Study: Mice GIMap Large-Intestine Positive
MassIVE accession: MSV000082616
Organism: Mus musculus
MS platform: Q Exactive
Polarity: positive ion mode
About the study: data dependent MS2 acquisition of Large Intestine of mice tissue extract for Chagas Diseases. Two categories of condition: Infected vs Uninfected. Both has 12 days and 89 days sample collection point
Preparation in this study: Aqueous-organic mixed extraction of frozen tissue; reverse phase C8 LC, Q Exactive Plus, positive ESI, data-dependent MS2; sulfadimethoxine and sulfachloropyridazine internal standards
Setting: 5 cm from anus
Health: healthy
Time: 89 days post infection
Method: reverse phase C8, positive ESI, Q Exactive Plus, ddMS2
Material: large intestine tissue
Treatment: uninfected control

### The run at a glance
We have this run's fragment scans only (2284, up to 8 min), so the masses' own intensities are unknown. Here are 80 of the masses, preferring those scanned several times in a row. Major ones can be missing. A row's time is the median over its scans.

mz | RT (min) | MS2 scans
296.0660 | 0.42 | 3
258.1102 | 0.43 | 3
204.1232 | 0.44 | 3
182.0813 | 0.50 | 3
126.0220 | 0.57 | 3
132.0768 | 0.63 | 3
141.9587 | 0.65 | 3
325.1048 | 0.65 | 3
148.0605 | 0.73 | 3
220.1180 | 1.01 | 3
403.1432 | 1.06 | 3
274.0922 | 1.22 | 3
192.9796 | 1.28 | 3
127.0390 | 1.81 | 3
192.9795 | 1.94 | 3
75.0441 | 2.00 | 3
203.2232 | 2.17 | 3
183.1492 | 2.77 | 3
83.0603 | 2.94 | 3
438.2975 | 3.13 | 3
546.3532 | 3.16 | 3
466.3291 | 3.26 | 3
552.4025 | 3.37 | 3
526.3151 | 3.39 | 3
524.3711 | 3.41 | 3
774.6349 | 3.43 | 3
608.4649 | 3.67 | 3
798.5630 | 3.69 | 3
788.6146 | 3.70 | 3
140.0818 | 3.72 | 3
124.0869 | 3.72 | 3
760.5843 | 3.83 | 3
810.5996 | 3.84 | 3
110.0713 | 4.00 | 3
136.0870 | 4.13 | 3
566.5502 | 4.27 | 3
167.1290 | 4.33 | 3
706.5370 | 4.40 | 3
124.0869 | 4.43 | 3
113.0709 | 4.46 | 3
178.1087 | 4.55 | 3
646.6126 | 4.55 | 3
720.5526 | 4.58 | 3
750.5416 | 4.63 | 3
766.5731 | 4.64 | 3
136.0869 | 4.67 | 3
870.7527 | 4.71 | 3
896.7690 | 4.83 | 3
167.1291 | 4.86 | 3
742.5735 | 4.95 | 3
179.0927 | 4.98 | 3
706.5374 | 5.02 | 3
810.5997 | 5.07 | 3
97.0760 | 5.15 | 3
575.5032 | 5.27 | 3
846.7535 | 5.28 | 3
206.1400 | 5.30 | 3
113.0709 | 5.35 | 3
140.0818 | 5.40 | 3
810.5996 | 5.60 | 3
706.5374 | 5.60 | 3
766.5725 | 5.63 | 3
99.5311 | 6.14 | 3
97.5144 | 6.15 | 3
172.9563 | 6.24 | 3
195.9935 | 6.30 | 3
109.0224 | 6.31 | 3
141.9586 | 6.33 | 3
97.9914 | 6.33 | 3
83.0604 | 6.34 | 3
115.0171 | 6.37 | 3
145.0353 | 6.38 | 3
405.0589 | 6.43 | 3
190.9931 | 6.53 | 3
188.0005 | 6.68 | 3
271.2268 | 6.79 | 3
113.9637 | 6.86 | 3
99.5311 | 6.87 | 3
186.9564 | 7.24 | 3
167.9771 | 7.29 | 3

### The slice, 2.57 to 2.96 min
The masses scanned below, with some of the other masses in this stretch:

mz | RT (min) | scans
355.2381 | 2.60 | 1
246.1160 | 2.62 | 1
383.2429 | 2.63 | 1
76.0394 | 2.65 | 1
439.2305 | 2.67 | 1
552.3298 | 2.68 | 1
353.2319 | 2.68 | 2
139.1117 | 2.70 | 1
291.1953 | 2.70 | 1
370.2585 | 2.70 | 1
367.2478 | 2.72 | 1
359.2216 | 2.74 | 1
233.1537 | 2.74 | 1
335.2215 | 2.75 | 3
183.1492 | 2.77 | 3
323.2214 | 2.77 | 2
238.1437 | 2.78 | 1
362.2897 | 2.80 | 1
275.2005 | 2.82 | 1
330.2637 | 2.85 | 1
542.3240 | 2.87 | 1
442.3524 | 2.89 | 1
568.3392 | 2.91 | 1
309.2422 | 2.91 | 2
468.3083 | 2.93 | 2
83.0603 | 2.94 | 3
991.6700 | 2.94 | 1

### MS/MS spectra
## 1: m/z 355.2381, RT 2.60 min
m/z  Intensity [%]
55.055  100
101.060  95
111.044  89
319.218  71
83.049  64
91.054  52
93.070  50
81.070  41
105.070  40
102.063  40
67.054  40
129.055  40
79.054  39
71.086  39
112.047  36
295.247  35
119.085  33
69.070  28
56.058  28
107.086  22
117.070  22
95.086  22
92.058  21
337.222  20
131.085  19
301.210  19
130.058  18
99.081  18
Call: Precursor loses 2 H2O to 319.218. Small ions: 131.085 C10H11+, 129.055 C6H9O3+, 119.085 C9H11+, 117.070 C9H9+, 111.044 C6H7O2+, 107.086 C8H11+, 105.070 C8H9+, 101.060 C5H9O2+, 99.081 C6H11O+, 95.086 C7H11+, 93.070 C7H9+, 91.054 C7H7+, 83.049 C5H7O+, 81.070 C6H9+, 79.054 C6H7+, 71.086 C5H11+, 69.070 C5H9+, 67.054 C5H7+, 55.055 C4H7+. Possible markers: 91.054 (benzyl or tropylium). Tentative formulas, best first: C22H31N2O2+ 0.48.

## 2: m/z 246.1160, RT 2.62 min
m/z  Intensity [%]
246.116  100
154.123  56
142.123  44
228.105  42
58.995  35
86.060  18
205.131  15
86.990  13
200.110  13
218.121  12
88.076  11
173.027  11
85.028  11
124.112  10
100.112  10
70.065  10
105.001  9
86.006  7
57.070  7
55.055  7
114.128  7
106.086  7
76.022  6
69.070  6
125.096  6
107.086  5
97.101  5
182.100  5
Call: The ion is C11H20NO3S+. Likely class: Carboxylic acids and derivatives.
Annotated peaks: 246.116: C11H20NO3S+ precursor; 228.105: C11H18NO2S+; 218.121: C10H20NO2S+; 200.110: C10H18NOS+; 182.100: C10H16NS+; 173.027: C7H9O3S+; 154.123: C9H16NO+; 142.123: C8H16NO+; 125.096: C8H13O+; 124.112: C8H14N+; 114.128: C7H16N+; 107.086: C8H11+; 106.086: C4H12NO2+; 105.001: C3H5O2S+; 100.112: C6H14N+; 97.101: C7H13+; 88.076: C4H10NO+; 86.990: C3H3OS+; 86.060: C4H8NO+; 86.006: C3H4NS+; 85.028: C4H5O2+; 76.022: C2H6NS+; 70.065: C4H8N+; 69.070: C5H9+; 58.995: C2H3S+; 57.070: C4H9+; 55.055: C4H7+

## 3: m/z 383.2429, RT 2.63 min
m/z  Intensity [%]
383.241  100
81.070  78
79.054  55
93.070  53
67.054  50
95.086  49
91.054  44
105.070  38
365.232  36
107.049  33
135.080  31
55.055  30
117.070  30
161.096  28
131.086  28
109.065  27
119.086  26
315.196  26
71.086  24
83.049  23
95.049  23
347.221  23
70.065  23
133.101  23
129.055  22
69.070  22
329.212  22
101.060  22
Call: Precursor loses H2O to 365.232, 3 H2O to 329.212. Small ions: 135.080 C9H11O+, 133.101 C10H13+, 131.086 C10H11+, 129.055 C6H9O3+, 119.086 C9H11+, 117.070 C9H9+, 109.065 C7H9O+, 107.049 C7H7O+, 105.070 C8H9+, 101.060 C5H9O2+, 95.086 C7H11+, 95.049 C6H7O+, 93.070 C7H9+, 91.054 C7H7+, 83.049 C5H7O+, 81.070 C6H9+, 79.054 C6H7+, 71.086 C5H11+, 70.065 C4H8N+, 69.070 C5H9+, 67.054 C5H7+, 55.055 C4H7+. Possible markers: 91.054 (benzyl or tropylium), 70.065 (proline immonium).

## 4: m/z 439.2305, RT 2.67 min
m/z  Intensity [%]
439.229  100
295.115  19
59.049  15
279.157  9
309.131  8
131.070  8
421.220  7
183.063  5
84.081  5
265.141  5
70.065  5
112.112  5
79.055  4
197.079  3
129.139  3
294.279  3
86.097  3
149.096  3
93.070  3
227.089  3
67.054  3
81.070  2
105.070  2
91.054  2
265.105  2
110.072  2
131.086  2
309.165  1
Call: Precursor loses H2O to 421.220. Small ions: 149.096 C10H13O+, 131.086 C10H11+, 131.070 C6H11O3+, 129.139 C7H17N2+, 112.112 C7H14N+, 110.072 C5H8N3+, 105.070 C8H9+, 93.070 C7H9+, 91.054 C7H7+, 86.097 C5H12N+, 84.081 C5H10N+, 81.070 C6H9+, 79.055 C6H7+, 70.065 C4H8N+, 67.054 C5H7+, 59.049 C3H7O+. Possible markers: 84.081 (lysine or pipecolate immonium), 70.065 (proline immonium). Tentative formulas, best first: C19H31N6O6+ 0.18.

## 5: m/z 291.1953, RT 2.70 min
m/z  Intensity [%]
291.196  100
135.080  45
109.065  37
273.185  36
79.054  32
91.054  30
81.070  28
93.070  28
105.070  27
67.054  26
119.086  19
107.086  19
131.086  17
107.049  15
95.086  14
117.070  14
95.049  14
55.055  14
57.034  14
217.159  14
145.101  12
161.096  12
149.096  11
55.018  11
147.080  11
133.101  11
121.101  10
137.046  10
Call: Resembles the [M+H-H2O]+ spectrum of FA 18:3;O2 (m/z 293.2111); the precursor differs by -H2. That gives C18H27O3+. Treat the relationship as a lead only.
Annotated peaks: 291.196: C18H27O3+ precursor; 273.185: C18H25O2+; 161.096: C11H13O+; 149.096: C10H13O+; 147.080: C10H11O+; 145.101: C11H13+; 135.080: C9H11O+; 133.101: C10H13+; 131.086: C10H11+; 121.101: C9H13+; 119.086: C9H11+; 117.070: C9H9+; 109.065: C7H9O+; 107.086: C8H11+; 107.049: C7H7O+; 105.070: C8H9+; 95.086: C7H11+; 95.049: C6H7O+; 93.070: C7H9+; 91.054: C7H7+; 81.070: C6H9+; 79.054: C6H7+; 67.054: C5H7+; 57.034: C3H5O+; 55.055: C4H7+; 55.018: C3H3O+

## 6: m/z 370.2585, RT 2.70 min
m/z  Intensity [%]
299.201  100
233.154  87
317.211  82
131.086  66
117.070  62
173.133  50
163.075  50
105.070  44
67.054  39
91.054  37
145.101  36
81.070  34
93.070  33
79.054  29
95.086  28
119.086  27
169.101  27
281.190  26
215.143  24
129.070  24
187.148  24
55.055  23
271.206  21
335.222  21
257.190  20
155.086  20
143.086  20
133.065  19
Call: Prostaglandin E2, CCCCCC(O)C=CC1C(O)CC(=O)C1CC=CCCCC(=O)O or a close isomer (C20H32O5, [M+NH4]+). Likely class: Fatty Acyls.
Annotated peaks: 335.222: C20H31O4+; 317.211: C20H29O3+; 299.201: C20H27O2+; 281.190: C20H25O+; 271.206: C19H27O+; 257.190: C18H25O+; 187.148: C14H19+; 173.133: C13H17+; 169.101: C13H13+; 163.075: C10H11O2+; 155.086: C12H11+; 145.101: C11H13+; 143.086: C11H11+; 133.065: C9H9O+; 131.086: C10H11+; 129.070: C10H9+; 119.086: C9H11+; 117.070: C9H9+; 105.070: C8H9+; 95.086: C7H11+; 93.070: C7H9+; 91.054: C7H7+; 81.070: C6H9+; 79.054: C6H7+; 67.054: C5H7+; 55.055: C4H7+
Structure candidates for C20H32O5 [M+NH4]+, most likely first: 0.34 Prostaglandin E2, CCCCCC(O)C=CC1C(O)CC(=O)C1CC=CCCCC(=O)O; 0.06 PGI2, CCCCCC(O)C=CC1C(O)CC2OC(=CCCCC(=O)O)CC21; 0.06 CCCCCC=CCC(O)C=CC1C(=O)CC(O)C1CCCC(=O)O; 0.04 CCCCC(O)CC=CC1C(O)CC(=O)C1CC=CCCCC(=O)O; 0.03 CCCCCC(O)C=CC1C(O)CC2OCC(=CCCCC(=O)O)C21; 0.47 something else

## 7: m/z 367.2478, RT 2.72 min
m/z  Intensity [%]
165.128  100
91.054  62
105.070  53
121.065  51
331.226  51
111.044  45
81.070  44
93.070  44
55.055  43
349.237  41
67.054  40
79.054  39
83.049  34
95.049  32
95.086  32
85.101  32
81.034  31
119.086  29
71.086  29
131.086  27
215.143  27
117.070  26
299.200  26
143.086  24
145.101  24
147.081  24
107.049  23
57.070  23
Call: Likely formula C21H34O5 ([M+H]+, ion C21H35O5+).
Annotated peaks: 349.237: C21H33O4+; 331.226: C21H31O3+; 299.200: C20H27O2+; 165.128: C11H17O+; 147.081: C10H11O+; 145.101: C11H13+; 143.086: C11H11+; 131.086: C10H11+; 121.065: C8H9O+; 119.086: C9H11+; 117.070: C9H9+; 111.044: C6H7O2+; 107.049: C7H7O+; 105.070: C8H9+; 95.086: C7H11+; 95.049: C6H7O+; 93.070: C7H9+; 91.054: C7H7+; 85.101: C6H13+; 83.049: C5H7O+; 81.070: C6H9+; 81.034: C5H5O+; 79.054: C6H7+; 71.086: C5H11+; 67.054: C5H7+; 57.070: C4H9+; 55.055: C4H7+

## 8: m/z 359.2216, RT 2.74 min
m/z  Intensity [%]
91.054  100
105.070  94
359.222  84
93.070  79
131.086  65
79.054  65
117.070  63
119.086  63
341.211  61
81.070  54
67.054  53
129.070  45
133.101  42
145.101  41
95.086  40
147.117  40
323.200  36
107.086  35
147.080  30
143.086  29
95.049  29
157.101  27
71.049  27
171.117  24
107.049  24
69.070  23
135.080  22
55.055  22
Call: The ion is C22H31O4+.
Annotated peaks: 359.222: C22H31O4+ precursor; 341.211: C22H29O3+; 323.200: C22H27O2+; 171.117: C13H15+; 157.101: C12H13+; 147.117: C11H15+; 147.080: C10H11O+; 145.101: C11H13+; 143.086: C11H11+; 135.080: C9H11O+; 133.101: C10H13+; 131.086: C10H11+; 129.070: C10H9+; 119.086: C9H11+; 117.070: C9H9+; 107.086: C8H11+; 107.049: C7H7O+; 105.070: C8H9+; 95.086: C7H11+; 95.049: C6H7O+; 93.070: C7H9+; 91.054: C7H7+; 81.070: C6H9+; 79.054: C6H7+; 71.049: C4H7O+; 69.070: C5H9+; 67.054: C5H7+; 55.055: C4H7+

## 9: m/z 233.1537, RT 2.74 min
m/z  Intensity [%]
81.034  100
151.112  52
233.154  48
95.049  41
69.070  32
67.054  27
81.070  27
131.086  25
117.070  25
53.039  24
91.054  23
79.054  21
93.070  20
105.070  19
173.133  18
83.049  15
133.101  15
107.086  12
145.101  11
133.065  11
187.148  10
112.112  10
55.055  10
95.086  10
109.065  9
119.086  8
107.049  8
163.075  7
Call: The ion is C15H21O2+.
Annotated peaks: 233.154: C15H21O2+ precursor; 187.148: C14H19+; 173.133: C13H17+; 163.075: C10H11O2+; 151.112: C10H15O+; 145.101: C11H13+; 133.101: C10H13+; 133.065: C9H9O+; 131.086: C10H11+; 119.086: C9H11+; 117.070: C9H9+; 109.065: C7H9O+; 107.086: C8H11+; 107.049: C7H7O+; 105.070: C8H9+; 95.086: C7H11+; 95.049: C6H7O+; 93.070: C7H9+; 91.054: C7H7+; 83.049: C5H7O+; 81.070: C6H9+; 81.034: C5H5O+; 79.054: C6H7+; 69.070: C5H9+; 67.054: C5H7+; 55.055: C4H7+; 53.039: C4H5+

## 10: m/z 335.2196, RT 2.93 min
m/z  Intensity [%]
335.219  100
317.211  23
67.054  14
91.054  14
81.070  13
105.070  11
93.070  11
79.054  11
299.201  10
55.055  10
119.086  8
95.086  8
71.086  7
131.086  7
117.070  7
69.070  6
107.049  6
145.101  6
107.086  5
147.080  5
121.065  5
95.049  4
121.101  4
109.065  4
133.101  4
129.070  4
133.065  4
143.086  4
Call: This mass peaks at the same time as that of scan 6, and the two masses fit one molecule, C20H32O5, as [M+NH4]+ there and [M+H-H2O]+ here. Going by this scan only: Best ion formula, uncertain: C18H32NaO4+. Another ion of the same compound would help confirm this.
Annotated peaks: 335.219: C18H32NaO4+ precursor; 147.080: C10H11O+; 145.101: C11H13+; 143.086: C11H11+; 133.101: C10H13+; 133.065: C9H9O+; 131.086: C10H11+; 129.070: C10H9+; 121.101: C9H13+; 121.065: C8H9O+; 119.086: C9H11+; 117.070: C9H9+; 109.065: C7H9O+; 107.086: C8H11+; 107.049: C7H7O+; 105.070: C8H9+; 95.086: C7H11+; 95.049: C6H7O+; 93.070: C7H9+; 91.054: C7H7+; 81.070: C6H9+; 79.054: C6H7+; 71.086: C5H11+; 69.070: C5H9+; 67.054: C5H7+; 55.055: C4H7+

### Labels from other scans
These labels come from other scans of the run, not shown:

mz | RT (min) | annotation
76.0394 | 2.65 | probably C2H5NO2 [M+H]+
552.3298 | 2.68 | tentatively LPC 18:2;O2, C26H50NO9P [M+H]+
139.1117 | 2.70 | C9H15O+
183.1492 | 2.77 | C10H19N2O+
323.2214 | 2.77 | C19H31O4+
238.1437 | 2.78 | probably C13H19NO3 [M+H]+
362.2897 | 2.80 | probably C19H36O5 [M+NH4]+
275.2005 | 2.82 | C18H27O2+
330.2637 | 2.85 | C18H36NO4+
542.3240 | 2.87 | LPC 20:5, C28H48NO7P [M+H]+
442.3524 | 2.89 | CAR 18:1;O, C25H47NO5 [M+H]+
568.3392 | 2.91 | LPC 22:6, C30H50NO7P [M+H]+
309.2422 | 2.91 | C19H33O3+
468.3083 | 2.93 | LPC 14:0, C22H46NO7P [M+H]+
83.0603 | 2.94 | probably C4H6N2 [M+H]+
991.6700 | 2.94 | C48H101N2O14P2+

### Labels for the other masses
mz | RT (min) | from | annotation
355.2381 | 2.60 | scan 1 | unlabelled
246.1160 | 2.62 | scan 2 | C11H20NO3S+
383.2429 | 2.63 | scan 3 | unlabelled
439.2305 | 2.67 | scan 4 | unlabelled
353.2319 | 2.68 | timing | probably [M+H]+ of the molecule that gives 370.2585 (Prostaglandin E2 or an isomer)
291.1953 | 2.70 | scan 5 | C18H27O3+
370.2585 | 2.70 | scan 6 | Prostaglandin E2 or an isomer, C20H32O5 [M+NH4]+
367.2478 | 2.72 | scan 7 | probably C21H34O5 [M+H]+
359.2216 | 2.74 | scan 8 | C22H31O4+
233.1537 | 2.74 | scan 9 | C15H21O2+
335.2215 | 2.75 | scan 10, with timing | tentatively C18H32NaO4+, though it may just be [M+H-H2O]+ of the molecule that gives 370.2585 (Prostaglandin E2 or an isomer)

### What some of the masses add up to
- At 2.70 min, 2 masses probably come from one molecule, Prostaglandin E2 or an isomer (C20H32O5): 370.2585 [M+NH4]+ and 353.2319 [M+H]+.